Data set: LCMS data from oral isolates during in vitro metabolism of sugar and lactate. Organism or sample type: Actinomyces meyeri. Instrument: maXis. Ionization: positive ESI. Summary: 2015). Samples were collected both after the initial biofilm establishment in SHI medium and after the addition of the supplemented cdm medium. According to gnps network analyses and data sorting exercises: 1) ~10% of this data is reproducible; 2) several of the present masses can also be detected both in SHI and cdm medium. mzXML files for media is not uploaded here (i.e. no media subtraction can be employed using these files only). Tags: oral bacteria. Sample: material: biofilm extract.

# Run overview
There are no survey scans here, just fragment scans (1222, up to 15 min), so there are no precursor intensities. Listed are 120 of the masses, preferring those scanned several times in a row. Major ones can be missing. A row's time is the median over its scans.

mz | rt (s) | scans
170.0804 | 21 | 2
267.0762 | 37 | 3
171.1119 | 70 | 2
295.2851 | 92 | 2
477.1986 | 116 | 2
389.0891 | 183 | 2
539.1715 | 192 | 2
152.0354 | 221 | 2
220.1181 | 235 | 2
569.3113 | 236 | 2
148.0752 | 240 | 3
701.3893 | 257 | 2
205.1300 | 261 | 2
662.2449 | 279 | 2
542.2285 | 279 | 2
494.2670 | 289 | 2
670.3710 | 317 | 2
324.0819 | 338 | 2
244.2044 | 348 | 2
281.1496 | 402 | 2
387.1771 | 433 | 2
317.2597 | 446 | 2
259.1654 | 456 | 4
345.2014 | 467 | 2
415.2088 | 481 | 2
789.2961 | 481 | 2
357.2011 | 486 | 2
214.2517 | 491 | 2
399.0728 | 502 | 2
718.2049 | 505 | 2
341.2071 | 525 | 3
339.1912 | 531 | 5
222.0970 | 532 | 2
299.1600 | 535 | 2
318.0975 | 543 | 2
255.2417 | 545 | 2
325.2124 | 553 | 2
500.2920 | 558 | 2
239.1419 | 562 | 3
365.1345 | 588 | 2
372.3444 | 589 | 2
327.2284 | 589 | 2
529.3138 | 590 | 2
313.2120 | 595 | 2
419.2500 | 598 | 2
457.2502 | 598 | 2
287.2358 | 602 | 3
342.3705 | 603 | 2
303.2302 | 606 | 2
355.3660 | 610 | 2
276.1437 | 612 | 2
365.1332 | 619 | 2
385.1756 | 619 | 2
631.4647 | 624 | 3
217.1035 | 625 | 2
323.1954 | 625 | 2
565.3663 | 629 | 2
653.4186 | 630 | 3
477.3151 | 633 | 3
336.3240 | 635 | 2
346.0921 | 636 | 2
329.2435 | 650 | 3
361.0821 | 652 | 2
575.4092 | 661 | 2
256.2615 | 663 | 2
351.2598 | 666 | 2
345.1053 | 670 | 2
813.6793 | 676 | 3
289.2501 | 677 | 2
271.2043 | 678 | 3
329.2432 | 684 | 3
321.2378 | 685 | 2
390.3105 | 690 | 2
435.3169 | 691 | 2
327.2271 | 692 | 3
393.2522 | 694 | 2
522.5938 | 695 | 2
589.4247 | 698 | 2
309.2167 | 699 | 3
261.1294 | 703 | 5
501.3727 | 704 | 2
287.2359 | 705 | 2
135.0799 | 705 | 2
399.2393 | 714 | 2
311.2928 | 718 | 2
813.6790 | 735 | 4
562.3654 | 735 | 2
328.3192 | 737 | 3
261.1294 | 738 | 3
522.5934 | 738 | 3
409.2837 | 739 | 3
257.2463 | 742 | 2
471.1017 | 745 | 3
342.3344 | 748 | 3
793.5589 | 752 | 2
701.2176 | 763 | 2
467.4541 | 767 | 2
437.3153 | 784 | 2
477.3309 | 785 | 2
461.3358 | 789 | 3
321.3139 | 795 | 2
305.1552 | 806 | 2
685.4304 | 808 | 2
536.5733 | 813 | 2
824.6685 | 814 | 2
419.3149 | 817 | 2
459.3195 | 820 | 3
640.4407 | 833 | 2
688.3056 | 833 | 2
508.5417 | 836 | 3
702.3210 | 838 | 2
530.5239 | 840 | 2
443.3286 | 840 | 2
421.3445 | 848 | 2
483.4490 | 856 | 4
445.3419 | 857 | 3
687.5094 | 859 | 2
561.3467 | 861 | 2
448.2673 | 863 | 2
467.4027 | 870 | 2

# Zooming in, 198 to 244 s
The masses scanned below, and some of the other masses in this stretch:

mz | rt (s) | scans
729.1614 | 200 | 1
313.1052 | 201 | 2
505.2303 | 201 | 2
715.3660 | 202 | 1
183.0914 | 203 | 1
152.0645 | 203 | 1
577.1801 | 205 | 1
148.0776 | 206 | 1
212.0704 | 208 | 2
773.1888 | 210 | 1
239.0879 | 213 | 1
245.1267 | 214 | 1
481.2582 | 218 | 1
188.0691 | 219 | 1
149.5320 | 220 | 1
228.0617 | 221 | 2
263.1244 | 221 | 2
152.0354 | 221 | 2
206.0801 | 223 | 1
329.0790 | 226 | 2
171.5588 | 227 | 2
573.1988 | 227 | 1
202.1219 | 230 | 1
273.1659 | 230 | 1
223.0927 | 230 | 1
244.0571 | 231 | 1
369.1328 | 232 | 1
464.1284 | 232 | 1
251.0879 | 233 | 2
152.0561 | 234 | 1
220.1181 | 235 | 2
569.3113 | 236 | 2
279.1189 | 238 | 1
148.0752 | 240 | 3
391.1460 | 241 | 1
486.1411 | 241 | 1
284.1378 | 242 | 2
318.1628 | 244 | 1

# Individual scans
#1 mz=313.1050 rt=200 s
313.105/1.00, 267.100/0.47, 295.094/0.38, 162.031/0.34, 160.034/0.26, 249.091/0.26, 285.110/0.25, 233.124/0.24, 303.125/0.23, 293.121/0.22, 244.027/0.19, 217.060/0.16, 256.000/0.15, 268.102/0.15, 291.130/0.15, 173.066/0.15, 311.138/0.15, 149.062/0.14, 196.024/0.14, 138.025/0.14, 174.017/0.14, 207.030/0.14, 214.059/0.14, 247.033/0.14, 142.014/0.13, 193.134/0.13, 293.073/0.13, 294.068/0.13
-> Ion formula probably C18H17O5+. A better scan would help confirm this. Some main peaks are unassigned, so the spectrum may be mixed.

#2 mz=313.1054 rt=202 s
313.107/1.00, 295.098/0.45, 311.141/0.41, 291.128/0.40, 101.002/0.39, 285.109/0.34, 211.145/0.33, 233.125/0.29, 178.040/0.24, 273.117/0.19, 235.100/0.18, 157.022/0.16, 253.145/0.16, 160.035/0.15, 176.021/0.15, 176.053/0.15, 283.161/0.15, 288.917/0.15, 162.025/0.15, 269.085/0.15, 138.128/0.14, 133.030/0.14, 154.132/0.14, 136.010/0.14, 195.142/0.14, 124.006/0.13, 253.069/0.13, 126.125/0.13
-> Losses from the precursor: CO to 285.109.

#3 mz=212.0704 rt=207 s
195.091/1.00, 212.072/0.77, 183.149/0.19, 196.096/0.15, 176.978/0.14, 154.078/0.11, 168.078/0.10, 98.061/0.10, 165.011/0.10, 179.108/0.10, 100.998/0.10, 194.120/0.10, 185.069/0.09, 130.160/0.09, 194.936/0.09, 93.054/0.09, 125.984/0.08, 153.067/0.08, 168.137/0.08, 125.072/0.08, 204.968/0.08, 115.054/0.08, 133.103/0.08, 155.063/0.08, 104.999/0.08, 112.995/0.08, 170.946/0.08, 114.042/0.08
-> Small ions: 125.072 C6H9N2O+, 98.061 C5H8NO+.

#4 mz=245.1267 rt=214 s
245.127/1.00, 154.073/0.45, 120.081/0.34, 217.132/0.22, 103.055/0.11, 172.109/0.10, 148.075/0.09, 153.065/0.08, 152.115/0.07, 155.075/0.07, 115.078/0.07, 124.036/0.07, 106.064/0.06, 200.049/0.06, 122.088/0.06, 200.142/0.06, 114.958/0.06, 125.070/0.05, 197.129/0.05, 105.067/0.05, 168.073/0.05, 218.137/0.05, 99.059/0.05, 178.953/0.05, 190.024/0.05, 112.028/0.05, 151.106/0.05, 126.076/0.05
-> Composition C14H17N2O2+; not identified further. A better scan would help confirm this. Estimated probability 0.96.
Chance of each structure for C14H16N2O2 [M+H]+:
- cyclo(L-Phe-D-Pro), O=C1NC(Cc2ccccc2)C(=O)N2CCCC12: 21%
- something else: 79%
Annotated peaks:
- 103.055 = C8H7+
- 105.067 = C3H9N2O2+
- 106.064 = C7H8N+
- 120.081 = C8H10N+
- 125.070 = C6H9N2O+
- 148.075 = C9H10NO+
- 153.065 = C7H9N2O2+
- 217.132 = C13H17N2O+
- 245.127 = C14H17N2O2+ (precursor)

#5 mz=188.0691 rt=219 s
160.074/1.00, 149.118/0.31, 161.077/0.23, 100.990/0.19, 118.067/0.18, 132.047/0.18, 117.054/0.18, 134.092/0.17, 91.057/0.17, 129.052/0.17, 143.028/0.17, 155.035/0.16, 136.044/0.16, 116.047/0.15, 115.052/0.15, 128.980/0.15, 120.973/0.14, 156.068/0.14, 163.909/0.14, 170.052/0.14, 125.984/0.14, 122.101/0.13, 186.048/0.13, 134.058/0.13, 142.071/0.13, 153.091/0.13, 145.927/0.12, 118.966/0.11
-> Ion formula probably C11H10NO2+. A better scan would help confirm this. Some main peaks are unassigned, so the spectrum may be mixed.

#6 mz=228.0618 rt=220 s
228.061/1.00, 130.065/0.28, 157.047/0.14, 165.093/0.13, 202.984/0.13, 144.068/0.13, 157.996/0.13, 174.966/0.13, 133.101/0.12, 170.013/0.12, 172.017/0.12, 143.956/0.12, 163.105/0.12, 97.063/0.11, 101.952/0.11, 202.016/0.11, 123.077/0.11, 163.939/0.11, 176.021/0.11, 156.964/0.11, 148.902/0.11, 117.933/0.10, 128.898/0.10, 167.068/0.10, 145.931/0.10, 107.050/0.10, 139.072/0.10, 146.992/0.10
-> Composition C11H11NNaO3+; not identified further. Another ion of the same compound would help confirm this.

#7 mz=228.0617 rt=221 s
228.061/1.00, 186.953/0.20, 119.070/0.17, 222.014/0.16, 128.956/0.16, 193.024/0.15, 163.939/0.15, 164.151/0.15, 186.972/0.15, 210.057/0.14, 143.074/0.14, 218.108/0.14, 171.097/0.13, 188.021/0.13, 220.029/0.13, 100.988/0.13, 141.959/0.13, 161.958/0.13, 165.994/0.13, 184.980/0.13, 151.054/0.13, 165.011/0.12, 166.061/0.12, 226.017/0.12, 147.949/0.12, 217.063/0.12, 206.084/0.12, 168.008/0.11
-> Composition C11H11NNaO3+; not identified further. Another ion of the same compound would help confirm this. Some main peaks are unassigned, so the spectrum may be mixed.

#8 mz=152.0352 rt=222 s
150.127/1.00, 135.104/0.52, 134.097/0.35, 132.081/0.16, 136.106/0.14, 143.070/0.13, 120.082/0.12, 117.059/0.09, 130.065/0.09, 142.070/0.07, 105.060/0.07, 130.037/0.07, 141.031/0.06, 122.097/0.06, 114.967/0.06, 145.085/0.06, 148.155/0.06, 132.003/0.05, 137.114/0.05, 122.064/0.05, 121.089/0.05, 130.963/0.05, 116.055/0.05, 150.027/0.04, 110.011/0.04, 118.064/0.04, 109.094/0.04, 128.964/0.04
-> Not annotated.

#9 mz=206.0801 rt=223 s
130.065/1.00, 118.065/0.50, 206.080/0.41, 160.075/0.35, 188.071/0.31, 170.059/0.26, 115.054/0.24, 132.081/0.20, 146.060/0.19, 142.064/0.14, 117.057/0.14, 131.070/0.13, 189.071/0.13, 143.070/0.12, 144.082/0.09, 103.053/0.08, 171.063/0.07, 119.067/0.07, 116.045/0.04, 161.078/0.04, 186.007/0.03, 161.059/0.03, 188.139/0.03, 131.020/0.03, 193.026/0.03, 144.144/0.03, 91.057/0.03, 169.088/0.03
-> [M+H]+, C11H11NO3, O=C(O)C(O)Cc1c[nH]c2ccccc12, Indolelactic acid [level 2] A positional isomer or stereoisomer could give the same spectrum.
Annotated peaks:
- 103.053 = C8H7+
- 115.054 = C9H7+
- 118.065 = C8H8N+ from *c1c[nH]c2ccccc12
- 130.065 = C9H8N+ indolylmethyl (quinolinium)
- 132.081 = C9H10N+ from *Cc1c[nH]c2ccccc12
- 142.064 = C10H8N+
- 144.082 = C10H10N+
- 146.060 = C9H8NO+
- 160.075 = C10H10NO+
- 170.059 = C11H8NO+
- 188.071 = C11H10NO2+
- 206.080 = C11H12NO3+ (precursor)

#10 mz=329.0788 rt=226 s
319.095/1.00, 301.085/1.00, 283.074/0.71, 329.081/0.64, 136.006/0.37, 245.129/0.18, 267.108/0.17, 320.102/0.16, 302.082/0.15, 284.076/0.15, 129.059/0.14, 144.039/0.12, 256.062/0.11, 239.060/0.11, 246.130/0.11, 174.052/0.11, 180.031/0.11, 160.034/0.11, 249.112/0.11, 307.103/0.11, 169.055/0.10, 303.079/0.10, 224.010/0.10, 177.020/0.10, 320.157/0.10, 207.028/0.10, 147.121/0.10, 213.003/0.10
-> Losses from the precursor: CH2O2 to 283.074, HPO3 to 249.112.

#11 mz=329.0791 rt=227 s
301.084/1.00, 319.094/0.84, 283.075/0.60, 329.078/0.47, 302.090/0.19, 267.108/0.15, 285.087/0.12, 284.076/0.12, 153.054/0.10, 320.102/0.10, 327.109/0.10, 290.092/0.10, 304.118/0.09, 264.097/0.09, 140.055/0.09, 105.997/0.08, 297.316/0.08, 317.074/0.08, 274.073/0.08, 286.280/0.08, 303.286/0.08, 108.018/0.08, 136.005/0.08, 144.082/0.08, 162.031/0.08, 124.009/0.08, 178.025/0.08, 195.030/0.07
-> Losses from the precursor: CO to 301.084, CO2 to 285.087.

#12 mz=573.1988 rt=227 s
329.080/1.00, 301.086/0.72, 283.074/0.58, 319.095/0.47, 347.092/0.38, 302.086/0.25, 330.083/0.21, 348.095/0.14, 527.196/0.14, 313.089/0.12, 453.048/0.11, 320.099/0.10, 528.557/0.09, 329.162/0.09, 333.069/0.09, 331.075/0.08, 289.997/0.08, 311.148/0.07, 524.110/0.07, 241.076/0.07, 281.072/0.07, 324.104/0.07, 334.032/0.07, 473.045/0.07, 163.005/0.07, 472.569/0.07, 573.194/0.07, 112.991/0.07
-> Tentative formulas, best first: C24H33N2O14+, score 0.16.

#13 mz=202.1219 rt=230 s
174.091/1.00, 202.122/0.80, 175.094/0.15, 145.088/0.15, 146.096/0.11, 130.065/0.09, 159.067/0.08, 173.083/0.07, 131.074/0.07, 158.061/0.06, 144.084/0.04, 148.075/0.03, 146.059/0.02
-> Tentatively 6-ethoxy-2,4-dimethylquinoline, CCOc1ccc2nc(C)cc(C)c2c1 (C13H15NO, [M+H]+). Estimated probability 0.66.
Chance of each structure for C13H15NO [M+H]+:
- 6-ethoxy-2,4-dimethylquinoline, CCOc1ccc2nc(C)cc(C)c2c1: 66%
- something else: 34%
Annotated peaks:
- 130.065 = C9H8N+
- 146.096 = C10H12N+
- 158.061 = C10H8NO+
- 174.091 = C11H12NO+
- 202.122 = C13H16NO+ (precursor)

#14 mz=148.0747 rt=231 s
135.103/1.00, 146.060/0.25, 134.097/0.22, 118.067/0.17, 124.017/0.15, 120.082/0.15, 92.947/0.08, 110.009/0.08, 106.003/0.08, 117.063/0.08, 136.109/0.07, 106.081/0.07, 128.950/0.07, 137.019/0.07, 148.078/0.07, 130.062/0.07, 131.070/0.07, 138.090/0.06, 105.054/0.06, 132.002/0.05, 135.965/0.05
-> Ion formula probably C9H10NO+. May be an in-source fragment. Some main peaks are unassigned, so the spectrum may be mixed.

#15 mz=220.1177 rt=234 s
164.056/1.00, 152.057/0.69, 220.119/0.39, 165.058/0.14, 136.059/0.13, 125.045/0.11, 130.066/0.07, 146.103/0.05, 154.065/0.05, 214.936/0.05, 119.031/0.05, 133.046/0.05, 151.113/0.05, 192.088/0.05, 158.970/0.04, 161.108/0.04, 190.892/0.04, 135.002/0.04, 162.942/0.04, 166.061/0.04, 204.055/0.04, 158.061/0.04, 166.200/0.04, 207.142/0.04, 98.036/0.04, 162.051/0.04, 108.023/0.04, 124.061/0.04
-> Ion C10H14N5O+, likely [M+H]+ of C10H13N5O; structure open. Estimated probability 0.78.
Annotated peaks:
- 125.045 = C4H5N4O+
- 152.057 = C5H6N5O+
- 164.056 = C6H6N5O+
- 192.088 = C8H10N5O+
- 220.119 = C10H14N5O+ (precursor)

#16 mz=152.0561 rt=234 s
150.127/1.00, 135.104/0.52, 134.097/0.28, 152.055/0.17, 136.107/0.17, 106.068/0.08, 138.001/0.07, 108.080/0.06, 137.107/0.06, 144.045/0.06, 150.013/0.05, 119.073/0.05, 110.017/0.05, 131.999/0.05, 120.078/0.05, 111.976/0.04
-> Ion formula probably C5H6N5O+. A better scan would help confirm this. Some main peaks are unassigned, so the spectrum may be mixed.

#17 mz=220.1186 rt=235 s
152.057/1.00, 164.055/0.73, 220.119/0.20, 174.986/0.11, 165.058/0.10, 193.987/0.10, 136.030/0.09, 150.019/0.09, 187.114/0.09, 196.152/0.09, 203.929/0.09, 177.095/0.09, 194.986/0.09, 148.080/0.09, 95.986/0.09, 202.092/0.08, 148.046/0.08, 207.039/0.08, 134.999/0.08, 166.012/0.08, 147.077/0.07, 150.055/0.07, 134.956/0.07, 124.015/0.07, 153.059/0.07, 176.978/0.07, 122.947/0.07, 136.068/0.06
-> Ion C10H14N5O+, likely [M+H]+ of C10H13N5O; structure open. A better scan would help confirm this. Estimated probability 0.92.
Chance of each structure for C10H13N5O [M+H]+:
- 8-oxo-isopentenyladenine, CC(C)=CCNc1ncnc2[nH]c(=O)[nH]c12: 38%
- 6-(3-methylbut-2-enylimino)-3,5-dihydropurin-2-one, CC(C)=CCN=C1NC(=O)NC2=NC=NC21: 16%
- something else: 46%
Annotated peaks:
- 152.057 = C5H6N5O+
- 164.055 = C6H6N5O+
- 220.119 = C10H14N5O+ (precursor)

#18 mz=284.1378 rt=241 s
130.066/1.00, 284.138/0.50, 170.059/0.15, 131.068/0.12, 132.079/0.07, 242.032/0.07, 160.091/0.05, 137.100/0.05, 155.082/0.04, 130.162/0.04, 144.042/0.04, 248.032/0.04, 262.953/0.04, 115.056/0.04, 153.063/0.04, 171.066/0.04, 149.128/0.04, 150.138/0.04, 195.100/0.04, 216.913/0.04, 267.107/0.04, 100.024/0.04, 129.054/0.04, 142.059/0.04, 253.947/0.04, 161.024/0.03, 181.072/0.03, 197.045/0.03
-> Ion formula probably C16H18N3O2+. Estimated probability 0.69.
Chance of each structure for C16H17N3O2 [M+H]+:
- cyclo(L-Trp-L-Pro), O=C1NC(Cc2c[nH]c3ccccc23)C(=O)N2CCCC12: 34%
- something else: 66%
Annotated peaks:
- 130.066 = C9H8N+
- 132.079 = C9H10N+
- 155.082 = C7H11N2O2+
- 170.059 = C11H8NO+
- 284.138 = C16H18N3O2+ (precursor)

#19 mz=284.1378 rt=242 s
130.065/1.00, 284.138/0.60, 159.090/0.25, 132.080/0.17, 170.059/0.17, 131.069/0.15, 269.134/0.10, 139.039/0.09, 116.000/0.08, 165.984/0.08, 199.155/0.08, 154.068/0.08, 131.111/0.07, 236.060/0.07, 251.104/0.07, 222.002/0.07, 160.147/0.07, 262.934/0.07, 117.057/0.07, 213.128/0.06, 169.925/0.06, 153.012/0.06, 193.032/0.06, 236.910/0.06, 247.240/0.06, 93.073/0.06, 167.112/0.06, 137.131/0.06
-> Likely cyclo(L-Trp-L-Pro), O=C1NC(Cc2c[nH]c3ccccc23)C(=O)N2CCCC12 or a close isomer (C16H17N3O2, [M+H]+). A better scan would help confirm this. Estimated probability 0.90.
Annotated peaks:
- 130.065 = C9H8N+
- 132.080 = C9H10N+
- 159.090 = C10H11N2+
- 170.059 = C11H8NO+
- 213.128 = C15H17O+
- 284.138 = C16H18N3O2+ (precursor)

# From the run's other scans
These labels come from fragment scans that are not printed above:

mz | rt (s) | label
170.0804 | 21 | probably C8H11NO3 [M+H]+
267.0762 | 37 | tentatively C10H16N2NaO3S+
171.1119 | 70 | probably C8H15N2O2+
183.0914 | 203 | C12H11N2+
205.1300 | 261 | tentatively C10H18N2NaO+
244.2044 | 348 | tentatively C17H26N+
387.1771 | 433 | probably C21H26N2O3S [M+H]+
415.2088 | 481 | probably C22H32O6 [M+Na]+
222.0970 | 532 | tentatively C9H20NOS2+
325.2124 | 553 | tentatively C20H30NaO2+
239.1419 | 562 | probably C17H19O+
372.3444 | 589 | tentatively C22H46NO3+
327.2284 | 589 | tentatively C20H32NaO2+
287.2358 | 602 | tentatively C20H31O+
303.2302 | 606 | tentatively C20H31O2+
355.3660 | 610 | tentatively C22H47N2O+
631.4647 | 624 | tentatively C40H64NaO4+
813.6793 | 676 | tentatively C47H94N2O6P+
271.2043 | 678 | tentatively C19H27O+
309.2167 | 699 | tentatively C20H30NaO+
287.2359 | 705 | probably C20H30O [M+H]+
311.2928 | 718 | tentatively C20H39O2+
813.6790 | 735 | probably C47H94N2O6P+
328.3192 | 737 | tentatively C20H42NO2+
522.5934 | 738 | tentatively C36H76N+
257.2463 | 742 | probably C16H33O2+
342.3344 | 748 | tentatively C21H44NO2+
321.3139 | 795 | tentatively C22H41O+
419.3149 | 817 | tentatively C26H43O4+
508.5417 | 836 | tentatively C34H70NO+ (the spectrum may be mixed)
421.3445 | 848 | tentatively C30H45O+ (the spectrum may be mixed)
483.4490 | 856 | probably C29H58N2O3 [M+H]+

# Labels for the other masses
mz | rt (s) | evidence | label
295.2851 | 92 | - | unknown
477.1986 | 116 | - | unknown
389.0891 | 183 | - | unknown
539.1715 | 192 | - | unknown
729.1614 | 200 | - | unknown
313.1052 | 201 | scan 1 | tentatively C18H17O5+ (the spectrum may be mixed)
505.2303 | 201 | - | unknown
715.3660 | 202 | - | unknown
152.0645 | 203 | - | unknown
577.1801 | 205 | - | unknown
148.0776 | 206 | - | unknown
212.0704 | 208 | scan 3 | unknown
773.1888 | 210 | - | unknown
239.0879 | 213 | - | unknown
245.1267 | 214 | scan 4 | probably C14H17N2O2+
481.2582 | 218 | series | likely an ethoxylated polymer, in a series with steps of C2H4O
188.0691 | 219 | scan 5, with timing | probably [M+H-H2O]+ of the molecule that gives 206.0801 (putatively Indolelactic acid)
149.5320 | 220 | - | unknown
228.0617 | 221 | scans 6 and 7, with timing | probably [M+Na]+ of the molecule that gives 206.0801 (putatively Indolelactic acid)
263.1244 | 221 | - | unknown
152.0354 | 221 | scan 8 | unknown
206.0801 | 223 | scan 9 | putatively Indolelactic acid, C11H11NO3 [M+H]+
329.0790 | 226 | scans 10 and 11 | unknown
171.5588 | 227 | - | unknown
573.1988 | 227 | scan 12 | unknown
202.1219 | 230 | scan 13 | tentatively 6-ethoxy-2,4-dimethylquinoline, C13H15NO [M+H]+
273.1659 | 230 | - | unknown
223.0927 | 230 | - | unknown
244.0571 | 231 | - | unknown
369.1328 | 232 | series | likely an ethoxylated polymer, in a series with steps of C2H4O
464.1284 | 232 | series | likely an ethoxylated polymer, in a series with steps of C2H4O
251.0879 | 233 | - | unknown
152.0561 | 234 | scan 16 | tentatively C5H6N5O+ (the spectrum may be mixed)
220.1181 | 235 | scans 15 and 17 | probably C10H13N5O [M+H]+
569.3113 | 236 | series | likely an ethoxylated polymer, in a series with steps of C2H4O
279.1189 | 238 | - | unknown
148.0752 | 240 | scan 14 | tentatively C9H10NO+ (the spectrum may be mixed)
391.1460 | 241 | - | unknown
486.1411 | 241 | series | likely an ethoxylated polymer, in a series with steps of C2H4O
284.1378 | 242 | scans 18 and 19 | likely cyclo(L-Trp-L-Pro) or an isomer, C16H17N3O2 [M+H]+
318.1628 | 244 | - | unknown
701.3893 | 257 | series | likely an ethoxylated polymer, in a series with steps of C2H4O
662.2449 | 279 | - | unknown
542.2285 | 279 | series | likely an ethoxylated polymer, in a series with steps of C2H4O
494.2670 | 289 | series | likely an ethoxylated polymer, in a series with steps of C2H4O
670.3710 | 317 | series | likely an ethoxylated polymer, in a series with steps of C2H4O
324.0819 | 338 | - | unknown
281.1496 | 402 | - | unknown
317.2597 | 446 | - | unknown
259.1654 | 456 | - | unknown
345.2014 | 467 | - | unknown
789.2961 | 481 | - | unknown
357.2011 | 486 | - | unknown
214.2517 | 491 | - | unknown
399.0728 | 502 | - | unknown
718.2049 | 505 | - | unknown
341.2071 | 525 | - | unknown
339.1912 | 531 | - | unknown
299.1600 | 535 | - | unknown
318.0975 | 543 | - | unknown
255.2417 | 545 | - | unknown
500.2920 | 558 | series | likely an ethoxylated polymer, in a series with steps of C2H4O
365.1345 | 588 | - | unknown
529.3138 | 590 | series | likely an ethoxylated polymer, in a series with steps of C2H4O
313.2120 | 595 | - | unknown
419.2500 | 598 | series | likely an ethoxylated polymer, in a series with steps of C2H4O
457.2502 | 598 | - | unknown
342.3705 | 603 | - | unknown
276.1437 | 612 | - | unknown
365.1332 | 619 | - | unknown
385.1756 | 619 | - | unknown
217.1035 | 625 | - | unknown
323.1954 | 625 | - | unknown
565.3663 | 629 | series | likely an ethoxylated polymer, in a series with steps of C2H4O
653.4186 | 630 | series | likely an ethoxylated polymer, in a series with steps of C2H4O
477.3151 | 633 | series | likely an ethoxylated polymer, in a series with steps of C2H4O
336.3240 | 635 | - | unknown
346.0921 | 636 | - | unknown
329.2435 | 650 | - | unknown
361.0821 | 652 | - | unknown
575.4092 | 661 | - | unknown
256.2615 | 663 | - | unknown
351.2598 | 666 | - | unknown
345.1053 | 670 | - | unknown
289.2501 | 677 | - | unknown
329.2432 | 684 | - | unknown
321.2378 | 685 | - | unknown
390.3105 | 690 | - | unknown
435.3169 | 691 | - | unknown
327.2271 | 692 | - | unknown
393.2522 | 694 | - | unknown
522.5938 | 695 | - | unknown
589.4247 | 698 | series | likely an ethoxylated polymer, in a series with steps of C2H4O
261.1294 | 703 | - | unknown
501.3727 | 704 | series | likely an ethoxylated polymer, in a series with steps of C2H4O
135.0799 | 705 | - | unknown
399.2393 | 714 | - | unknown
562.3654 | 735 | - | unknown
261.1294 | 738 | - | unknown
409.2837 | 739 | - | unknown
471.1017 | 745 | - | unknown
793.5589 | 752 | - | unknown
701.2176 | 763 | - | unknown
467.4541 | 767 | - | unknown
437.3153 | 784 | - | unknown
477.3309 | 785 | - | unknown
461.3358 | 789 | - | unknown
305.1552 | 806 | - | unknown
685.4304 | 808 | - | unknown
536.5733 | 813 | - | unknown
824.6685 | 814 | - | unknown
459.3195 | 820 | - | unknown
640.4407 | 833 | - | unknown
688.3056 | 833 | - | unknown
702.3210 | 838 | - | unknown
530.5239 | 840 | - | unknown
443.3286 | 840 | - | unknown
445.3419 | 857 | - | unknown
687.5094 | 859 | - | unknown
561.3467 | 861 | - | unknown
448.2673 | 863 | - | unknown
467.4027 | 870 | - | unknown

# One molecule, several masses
- At 223 s, 3 masses probably come from one molecule, putatively Indolelactic acid (C11H11NO3): 206.0801 [M+H]+, 228.0617 [M+Na]+ and 188.0691 [M+H-H2O]+.